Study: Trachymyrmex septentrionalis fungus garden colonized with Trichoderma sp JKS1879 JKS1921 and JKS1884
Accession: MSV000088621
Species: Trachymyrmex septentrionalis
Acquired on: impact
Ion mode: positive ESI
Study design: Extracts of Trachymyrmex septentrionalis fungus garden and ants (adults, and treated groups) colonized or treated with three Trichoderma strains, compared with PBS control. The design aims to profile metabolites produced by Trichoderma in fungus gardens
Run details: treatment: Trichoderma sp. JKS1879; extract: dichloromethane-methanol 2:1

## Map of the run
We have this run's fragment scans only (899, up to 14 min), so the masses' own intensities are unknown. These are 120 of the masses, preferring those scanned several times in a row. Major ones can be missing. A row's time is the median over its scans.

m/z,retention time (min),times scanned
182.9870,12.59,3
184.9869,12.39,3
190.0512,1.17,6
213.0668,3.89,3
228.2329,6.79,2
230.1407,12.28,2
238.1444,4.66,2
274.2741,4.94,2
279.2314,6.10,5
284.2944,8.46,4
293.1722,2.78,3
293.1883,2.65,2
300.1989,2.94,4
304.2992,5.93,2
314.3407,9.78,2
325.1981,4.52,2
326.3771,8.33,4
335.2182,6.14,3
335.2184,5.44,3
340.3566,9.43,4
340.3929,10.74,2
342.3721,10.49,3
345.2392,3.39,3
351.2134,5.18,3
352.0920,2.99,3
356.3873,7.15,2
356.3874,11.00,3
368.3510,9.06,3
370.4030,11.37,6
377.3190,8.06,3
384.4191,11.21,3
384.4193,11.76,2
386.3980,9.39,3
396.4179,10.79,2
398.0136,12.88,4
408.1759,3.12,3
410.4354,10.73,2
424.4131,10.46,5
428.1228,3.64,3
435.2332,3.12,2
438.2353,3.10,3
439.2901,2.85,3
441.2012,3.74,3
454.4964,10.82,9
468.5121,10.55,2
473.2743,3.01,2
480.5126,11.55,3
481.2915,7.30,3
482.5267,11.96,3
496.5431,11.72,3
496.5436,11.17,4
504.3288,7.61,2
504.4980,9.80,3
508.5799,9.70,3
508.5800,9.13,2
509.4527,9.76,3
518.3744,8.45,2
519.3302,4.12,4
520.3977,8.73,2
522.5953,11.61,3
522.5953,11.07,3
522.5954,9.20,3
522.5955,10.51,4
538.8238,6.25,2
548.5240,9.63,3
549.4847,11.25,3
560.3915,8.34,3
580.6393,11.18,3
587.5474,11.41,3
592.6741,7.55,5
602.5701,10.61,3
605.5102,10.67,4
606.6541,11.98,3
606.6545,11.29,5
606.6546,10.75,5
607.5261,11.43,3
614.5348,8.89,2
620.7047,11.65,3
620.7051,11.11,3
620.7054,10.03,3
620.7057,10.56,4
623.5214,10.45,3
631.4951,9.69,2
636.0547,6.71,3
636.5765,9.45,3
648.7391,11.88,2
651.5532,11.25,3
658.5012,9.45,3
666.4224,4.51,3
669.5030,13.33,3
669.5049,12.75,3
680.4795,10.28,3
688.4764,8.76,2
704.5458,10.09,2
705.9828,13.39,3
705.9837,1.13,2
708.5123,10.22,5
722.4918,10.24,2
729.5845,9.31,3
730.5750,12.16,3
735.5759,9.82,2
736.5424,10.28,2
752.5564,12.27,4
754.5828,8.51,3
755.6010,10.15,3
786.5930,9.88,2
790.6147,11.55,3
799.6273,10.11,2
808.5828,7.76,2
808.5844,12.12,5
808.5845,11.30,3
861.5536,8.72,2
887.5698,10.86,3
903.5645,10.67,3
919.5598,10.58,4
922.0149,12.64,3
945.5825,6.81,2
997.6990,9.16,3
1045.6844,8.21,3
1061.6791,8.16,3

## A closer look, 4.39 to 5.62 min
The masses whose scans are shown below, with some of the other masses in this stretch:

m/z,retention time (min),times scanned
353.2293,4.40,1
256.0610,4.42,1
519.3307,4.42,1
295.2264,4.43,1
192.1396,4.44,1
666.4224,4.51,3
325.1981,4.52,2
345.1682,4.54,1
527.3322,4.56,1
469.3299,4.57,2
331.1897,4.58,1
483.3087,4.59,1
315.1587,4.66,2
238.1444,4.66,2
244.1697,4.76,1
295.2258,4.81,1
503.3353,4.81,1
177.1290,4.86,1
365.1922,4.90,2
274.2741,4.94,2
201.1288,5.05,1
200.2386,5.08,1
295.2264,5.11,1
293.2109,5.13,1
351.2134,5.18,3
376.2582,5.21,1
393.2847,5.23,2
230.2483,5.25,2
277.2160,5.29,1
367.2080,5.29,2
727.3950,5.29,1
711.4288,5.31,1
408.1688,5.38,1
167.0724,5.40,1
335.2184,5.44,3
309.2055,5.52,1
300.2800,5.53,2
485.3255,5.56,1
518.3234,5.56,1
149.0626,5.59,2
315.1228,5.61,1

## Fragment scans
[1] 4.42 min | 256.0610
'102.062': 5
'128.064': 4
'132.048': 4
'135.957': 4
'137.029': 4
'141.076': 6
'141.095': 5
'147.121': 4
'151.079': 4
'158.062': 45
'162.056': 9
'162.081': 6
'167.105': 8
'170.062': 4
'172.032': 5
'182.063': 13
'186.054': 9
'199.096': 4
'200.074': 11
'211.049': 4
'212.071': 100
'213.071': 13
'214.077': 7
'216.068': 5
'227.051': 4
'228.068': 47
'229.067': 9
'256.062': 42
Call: C14H10NO4+; most likely C14H9NO4 as [M+H]+. No structure assigned.
Fragment ions: 256.062 precursor; 228.068 C13H10NO3+; 212.071 C13H10NO2+; 170.062 C11H8NO+

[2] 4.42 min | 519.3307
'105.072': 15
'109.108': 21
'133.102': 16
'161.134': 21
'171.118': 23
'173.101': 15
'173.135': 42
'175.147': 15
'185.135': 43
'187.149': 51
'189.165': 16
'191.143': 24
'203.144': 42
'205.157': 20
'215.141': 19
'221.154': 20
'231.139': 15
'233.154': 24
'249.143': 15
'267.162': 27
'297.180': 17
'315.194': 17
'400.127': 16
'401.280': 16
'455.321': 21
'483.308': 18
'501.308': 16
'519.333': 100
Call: Best ion formula, uncertain: C30H47O7+.
Fragment ions: 519.333 precursor; 455.321 C29H43O4+; 267.162 C15H23O4+; 233.154 C15H21O2+; 231.139 C15H19O2+; 221.154 C14H21O2+; 203.144 C14H19O+; 191.143 C13H19O+; 189.165 C14H21+; 187.149 C14H19+; 171.118 C13H15+; 161.134 C12H17+; 133.102 C10H13+; 105.072 C8H9+

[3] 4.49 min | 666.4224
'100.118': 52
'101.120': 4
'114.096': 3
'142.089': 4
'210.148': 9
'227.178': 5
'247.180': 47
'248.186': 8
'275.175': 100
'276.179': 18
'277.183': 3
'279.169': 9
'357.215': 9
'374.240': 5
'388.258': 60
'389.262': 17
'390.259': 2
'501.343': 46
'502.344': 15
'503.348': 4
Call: C37H56N5O6+; most likely C37H55N5O6 as [M+H]+. No structure assigned. Likely class: Carboxylic acids and derivatives.
Fragment ions: 388.258 C17H34N5O5+; 374.240 C16H32N5O5+; 357.215 C16H29N4O5+; 279.169 C10H23N4O5+; 227.178 C12H23N2O2+

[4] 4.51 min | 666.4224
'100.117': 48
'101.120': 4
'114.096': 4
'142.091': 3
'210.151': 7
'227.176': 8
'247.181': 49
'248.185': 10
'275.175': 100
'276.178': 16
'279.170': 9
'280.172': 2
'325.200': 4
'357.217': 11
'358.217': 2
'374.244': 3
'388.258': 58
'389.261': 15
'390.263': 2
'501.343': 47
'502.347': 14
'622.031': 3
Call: C37H56N5O6+; most likely C37H55N5O6 as [M+H]+. No structure assigned. Likely class: Carboxylic acids and derivatives.
Fragment ions: 388.258 C17H34N5O5+; 227.176 C12H23N2O2+; 210.151 C12H20NO2+

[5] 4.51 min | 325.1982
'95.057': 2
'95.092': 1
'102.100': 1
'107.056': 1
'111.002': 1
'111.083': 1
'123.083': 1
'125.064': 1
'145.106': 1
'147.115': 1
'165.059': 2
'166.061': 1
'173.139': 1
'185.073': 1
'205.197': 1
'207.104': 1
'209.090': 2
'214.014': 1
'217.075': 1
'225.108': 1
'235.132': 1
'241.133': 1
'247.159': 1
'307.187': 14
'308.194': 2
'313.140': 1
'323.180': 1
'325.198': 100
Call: Best ion formula, uncertain: C16H30NaO5+. A better scan would help confirm this.

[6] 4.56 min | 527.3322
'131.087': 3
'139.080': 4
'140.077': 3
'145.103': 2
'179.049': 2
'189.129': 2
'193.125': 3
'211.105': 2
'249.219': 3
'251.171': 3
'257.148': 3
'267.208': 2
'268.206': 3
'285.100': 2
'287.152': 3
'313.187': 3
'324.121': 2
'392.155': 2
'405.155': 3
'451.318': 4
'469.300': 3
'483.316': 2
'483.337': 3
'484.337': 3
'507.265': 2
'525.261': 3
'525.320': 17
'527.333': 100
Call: Best ion formula, uncertain: C30H48NaO6+. A better scan would help confirm this.

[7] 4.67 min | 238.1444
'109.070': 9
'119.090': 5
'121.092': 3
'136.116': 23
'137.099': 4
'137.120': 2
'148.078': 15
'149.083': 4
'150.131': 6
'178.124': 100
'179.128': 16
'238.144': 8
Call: C13H20NO3+; most likely C13H19NO3 as [M+H]+. No structure assigned. A better scan would help confirm this.
Fragment ions: 238.144 precursor; 178.124 C11H16NO+

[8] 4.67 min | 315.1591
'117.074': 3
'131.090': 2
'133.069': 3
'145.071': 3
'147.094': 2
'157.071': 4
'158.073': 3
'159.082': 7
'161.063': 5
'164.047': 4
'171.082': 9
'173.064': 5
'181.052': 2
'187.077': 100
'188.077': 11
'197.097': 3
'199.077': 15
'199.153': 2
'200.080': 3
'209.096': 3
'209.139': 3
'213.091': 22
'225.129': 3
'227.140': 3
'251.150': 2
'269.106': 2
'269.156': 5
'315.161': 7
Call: Tentatively CC(=O)c1ccc2c(c1)C(=O)CC1C(C)(C(=O)O)CCCC21C (C19H22O4, [M+H]+). Likely class: Prenol lipids.
Structure candidates for C19H22O4 [M+H]+, most likely first: CC(=O)c1ccc2c(c1)C(=O)CC1C(C)(C(=O)O)CCCC21C 0.58; none of these 0.42
Fragment ions: 315.161 precursor; 269.156 C18H21O2+; 213.091 C14H13O2+; 199.077 C13H11O2+; 187.077 C12H11O2+; 171.082 C12H11O+; 159.082 C11H11O+

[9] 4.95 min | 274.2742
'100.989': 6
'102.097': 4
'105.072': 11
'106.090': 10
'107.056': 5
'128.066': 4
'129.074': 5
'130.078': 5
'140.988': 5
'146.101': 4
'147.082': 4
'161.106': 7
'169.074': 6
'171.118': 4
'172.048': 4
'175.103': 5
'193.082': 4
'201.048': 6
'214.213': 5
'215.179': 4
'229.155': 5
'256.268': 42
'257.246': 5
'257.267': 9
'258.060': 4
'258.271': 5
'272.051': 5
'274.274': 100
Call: Composition C16H36NO2+; not identified further.

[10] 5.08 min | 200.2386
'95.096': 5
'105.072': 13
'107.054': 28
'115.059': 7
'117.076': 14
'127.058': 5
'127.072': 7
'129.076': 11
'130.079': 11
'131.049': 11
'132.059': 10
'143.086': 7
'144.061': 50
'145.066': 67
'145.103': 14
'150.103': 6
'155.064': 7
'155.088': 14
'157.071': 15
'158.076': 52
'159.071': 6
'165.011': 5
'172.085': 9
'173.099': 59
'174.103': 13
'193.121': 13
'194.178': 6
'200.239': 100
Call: Unknown.

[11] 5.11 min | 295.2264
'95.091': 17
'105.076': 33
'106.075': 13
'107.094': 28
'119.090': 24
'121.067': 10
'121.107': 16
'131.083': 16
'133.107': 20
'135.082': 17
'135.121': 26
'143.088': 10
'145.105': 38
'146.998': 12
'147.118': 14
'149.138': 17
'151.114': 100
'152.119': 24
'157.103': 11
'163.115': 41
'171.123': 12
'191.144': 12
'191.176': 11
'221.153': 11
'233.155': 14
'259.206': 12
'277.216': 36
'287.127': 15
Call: Composition C18H31O3+; not identified further. Much of the strong signal is not assigned to this ion.

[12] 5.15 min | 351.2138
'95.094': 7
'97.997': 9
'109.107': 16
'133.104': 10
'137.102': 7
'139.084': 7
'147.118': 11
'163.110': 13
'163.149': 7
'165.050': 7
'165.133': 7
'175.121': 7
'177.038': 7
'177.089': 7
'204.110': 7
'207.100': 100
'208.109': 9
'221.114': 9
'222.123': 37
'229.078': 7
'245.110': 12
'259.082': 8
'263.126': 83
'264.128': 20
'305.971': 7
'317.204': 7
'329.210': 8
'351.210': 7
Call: Tentatively the lipid FA 18:2;O3 (C18H32O5, [M+Na]+). A better scan would help confirm this.
Fragment ions: 263.126 C13H20NaO4+; 221.114 C11H18NaO3+; 207.100 C10H16NaO3+; 177.089 C9H14NaO2+; 163.149 C12H19+; 163.110 C9H16NaO+; 147.118 C11H15+

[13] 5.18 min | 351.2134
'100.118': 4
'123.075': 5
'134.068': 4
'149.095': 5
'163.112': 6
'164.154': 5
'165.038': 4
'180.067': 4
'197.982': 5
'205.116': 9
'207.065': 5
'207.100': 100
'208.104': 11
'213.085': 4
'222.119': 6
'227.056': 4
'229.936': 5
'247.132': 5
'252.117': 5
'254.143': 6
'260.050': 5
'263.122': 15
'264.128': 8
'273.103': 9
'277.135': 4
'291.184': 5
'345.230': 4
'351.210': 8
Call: Tentatively the lipid FA 18:2;O3 (C18H32O5, [M+Na]+). A better scan would help confirm this.
Fragment ions: 207.100 C10H16NaO3+; 207.065 C9H12NaO4+; 163.112 C11H15O+; 149.095 C8H14NaO+

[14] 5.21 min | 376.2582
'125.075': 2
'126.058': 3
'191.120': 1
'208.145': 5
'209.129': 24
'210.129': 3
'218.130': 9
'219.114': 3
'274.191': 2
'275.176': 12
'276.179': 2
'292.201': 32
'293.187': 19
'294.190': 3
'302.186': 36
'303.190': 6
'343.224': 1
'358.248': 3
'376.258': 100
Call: Likely CC(C)(C)C(=O)Nc1cc(NC(=O)C(C)(C)C)cc(NC(=O)C(C)(C)C)c1 (C21H33N3O3, [M+H]+). Likely class: Benzene and substituted derivatives.
Structure candidates for C21H33N3O3 [M+H]+, most likely first: CC(C)(C)C(=O)Nc1cc(NC(=O)C(C)(C)C)cc(NC(=O)C(C)(C)C)c1 0.71; none of these 0.29
Fragment ions: 376.258 precursor; 358.248 C21H32N3O2+; 302.186 C17H24N3O2+; 293.187 C16H25N2O3+; 292.201 C16H26N3O2+; 275.176 C16H23N2O2+; 274.191 C16H24N3O+; 219.114 C12H15N2O2+; 218.130 C12H16N3O+; 209.129 C11H17N2O2+; 208.145 C11H18N3O+

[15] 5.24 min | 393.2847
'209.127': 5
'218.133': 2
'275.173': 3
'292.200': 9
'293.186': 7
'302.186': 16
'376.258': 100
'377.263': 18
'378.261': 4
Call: Appears at about the same time as scan 14, and the two masses fit one molecule, C21H33N3O3, as [M+H]+ there and [M+NH4]+ here. The ion is then C21H37N4O3+.

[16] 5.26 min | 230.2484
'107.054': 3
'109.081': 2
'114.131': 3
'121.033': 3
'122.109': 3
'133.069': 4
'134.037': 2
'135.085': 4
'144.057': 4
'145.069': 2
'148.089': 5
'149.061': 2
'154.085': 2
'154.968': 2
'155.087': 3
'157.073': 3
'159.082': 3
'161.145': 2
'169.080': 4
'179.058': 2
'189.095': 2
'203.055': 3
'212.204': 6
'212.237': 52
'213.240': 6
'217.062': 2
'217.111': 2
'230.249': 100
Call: Best ion formula, uncertain: C14H32NO+.
Fragment ions: 230.249 precursor; 212.237 C14H30N+

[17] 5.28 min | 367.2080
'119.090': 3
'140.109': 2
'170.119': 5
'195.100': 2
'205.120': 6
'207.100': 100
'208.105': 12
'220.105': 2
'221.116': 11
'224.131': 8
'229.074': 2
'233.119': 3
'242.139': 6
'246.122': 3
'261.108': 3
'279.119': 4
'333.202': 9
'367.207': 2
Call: C18H32NaO6+; most likely C18H32O6 as [M+Na]+. No structure assigned. A better scan would help confirm this.
Fragment ions: 221.116 C11H18NaO3+; 207.100 C10H16NaO3+; 205.120 C11H18NaO2+

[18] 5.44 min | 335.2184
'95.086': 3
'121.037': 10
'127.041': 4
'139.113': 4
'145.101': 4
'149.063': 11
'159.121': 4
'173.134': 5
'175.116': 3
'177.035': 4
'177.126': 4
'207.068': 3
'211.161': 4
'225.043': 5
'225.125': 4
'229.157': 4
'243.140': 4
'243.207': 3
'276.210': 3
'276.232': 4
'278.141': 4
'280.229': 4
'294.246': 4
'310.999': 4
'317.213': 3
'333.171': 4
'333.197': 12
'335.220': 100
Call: Best ion formula, uncertain: C18H32NaO4+. A better scan would help confirm this.

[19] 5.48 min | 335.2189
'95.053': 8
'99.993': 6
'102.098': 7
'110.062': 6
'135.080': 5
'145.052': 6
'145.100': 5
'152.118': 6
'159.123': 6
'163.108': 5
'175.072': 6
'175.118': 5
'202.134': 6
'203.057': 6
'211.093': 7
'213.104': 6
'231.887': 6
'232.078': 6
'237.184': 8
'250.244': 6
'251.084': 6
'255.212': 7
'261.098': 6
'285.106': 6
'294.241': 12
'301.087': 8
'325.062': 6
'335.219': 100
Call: Best ion formula, uncertain: C18H32NaO4+. A better scan would help confirm this.

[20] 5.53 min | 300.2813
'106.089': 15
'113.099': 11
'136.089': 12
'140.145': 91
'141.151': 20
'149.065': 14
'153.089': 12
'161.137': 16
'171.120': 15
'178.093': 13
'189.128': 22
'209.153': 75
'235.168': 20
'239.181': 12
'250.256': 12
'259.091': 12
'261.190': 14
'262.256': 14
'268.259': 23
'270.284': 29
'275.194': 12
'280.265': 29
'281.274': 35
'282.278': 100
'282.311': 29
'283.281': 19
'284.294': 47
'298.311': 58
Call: Precursor loses CH4O to 268.259.

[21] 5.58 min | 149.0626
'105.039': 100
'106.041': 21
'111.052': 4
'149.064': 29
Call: Best ion formula, uncertain: C6H13O2S+. A better scan would help confirm this. Much of the strong signal is not assigned to this ion.

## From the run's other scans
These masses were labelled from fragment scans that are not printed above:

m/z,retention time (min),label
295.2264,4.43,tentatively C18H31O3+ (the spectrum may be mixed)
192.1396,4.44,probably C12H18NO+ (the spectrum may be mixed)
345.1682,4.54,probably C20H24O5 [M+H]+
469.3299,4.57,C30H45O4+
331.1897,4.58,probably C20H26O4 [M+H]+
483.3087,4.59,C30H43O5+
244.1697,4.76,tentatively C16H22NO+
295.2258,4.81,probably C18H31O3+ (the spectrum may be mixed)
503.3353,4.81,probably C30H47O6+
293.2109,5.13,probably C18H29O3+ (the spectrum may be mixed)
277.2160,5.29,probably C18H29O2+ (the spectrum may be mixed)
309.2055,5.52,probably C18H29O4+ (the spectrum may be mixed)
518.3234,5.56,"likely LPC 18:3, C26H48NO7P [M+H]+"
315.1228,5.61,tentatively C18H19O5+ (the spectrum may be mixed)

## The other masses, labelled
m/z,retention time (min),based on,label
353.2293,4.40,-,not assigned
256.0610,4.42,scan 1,probably C14H9NO4 [M+H]+
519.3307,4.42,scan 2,tentatively C30H47O7+
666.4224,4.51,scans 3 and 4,probably C37H55N5O6 [M+H]+
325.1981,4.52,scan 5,tentatively C16H30NaO5+
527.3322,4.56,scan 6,tentatively C30H48NaO6+
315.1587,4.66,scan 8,"tentatively CC(=O)c1ccc2c(c1)C(=O)CC1C(C)(C(=O)O)CCCC21C, C19H22O4 [M+H]+"
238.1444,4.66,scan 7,probably C13H19NO3 [M+H]+
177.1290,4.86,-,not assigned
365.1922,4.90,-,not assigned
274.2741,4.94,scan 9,probably C16H36NO2+
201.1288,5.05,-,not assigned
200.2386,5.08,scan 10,not assigned
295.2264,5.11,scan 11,probably C18H31O3+ (the spectrum may be mixed)
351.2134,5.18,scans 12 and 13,"tentatively FA 18:2;O3, C18H32O5 [M+Na]+"
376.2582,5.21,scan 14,"likely CC(C)(C)C(=O)Nc1cc(NC(=O)C(C)(C)C)cc(NC(=O)C(C)(C)C)c1, C21H33N3O3 [M+H]+, usually a lab contaminant"
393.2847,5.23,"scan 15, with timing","probably [M+NH4]+ of the molecule that gives 376.2582 (C21H33N3O3), usually a lab contaminant"
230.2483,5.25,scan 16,tentatively C14H32NO+
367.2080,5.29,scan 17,probably C18H32O6 [M+Na]+
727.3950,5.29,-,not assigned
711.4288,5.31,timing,probably [2M+Na]+ of the molecule that gives 367.2080 (C18H32O6)
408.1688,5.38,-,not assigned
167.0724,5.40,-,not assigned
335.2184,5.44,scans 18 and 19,tentatively C18H32NaO4+
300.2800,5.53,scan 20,not assigned
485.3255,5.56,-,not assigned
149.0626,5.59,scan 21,tentatively C6H13O2S+ (the spectrum may be mixed)

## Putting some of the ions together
- At 5.21 min, 2 masses probably come from one molecule, likely CC(C)(C)C(=O)Nc1cc(NC(=O)C(C)(C)C)cc(NC(=O)C(C)(C)C)c1 (C21H33N3O3), usually a lab contaminant: 376.2582 [M+H]+ and 393.2847 [M+NH4]+.
- At 5.29 min, 2 masses probably come from one molecule, C18H32O6: 367.2080 [M+Na]+ and 711.4288 [2M+Na]+.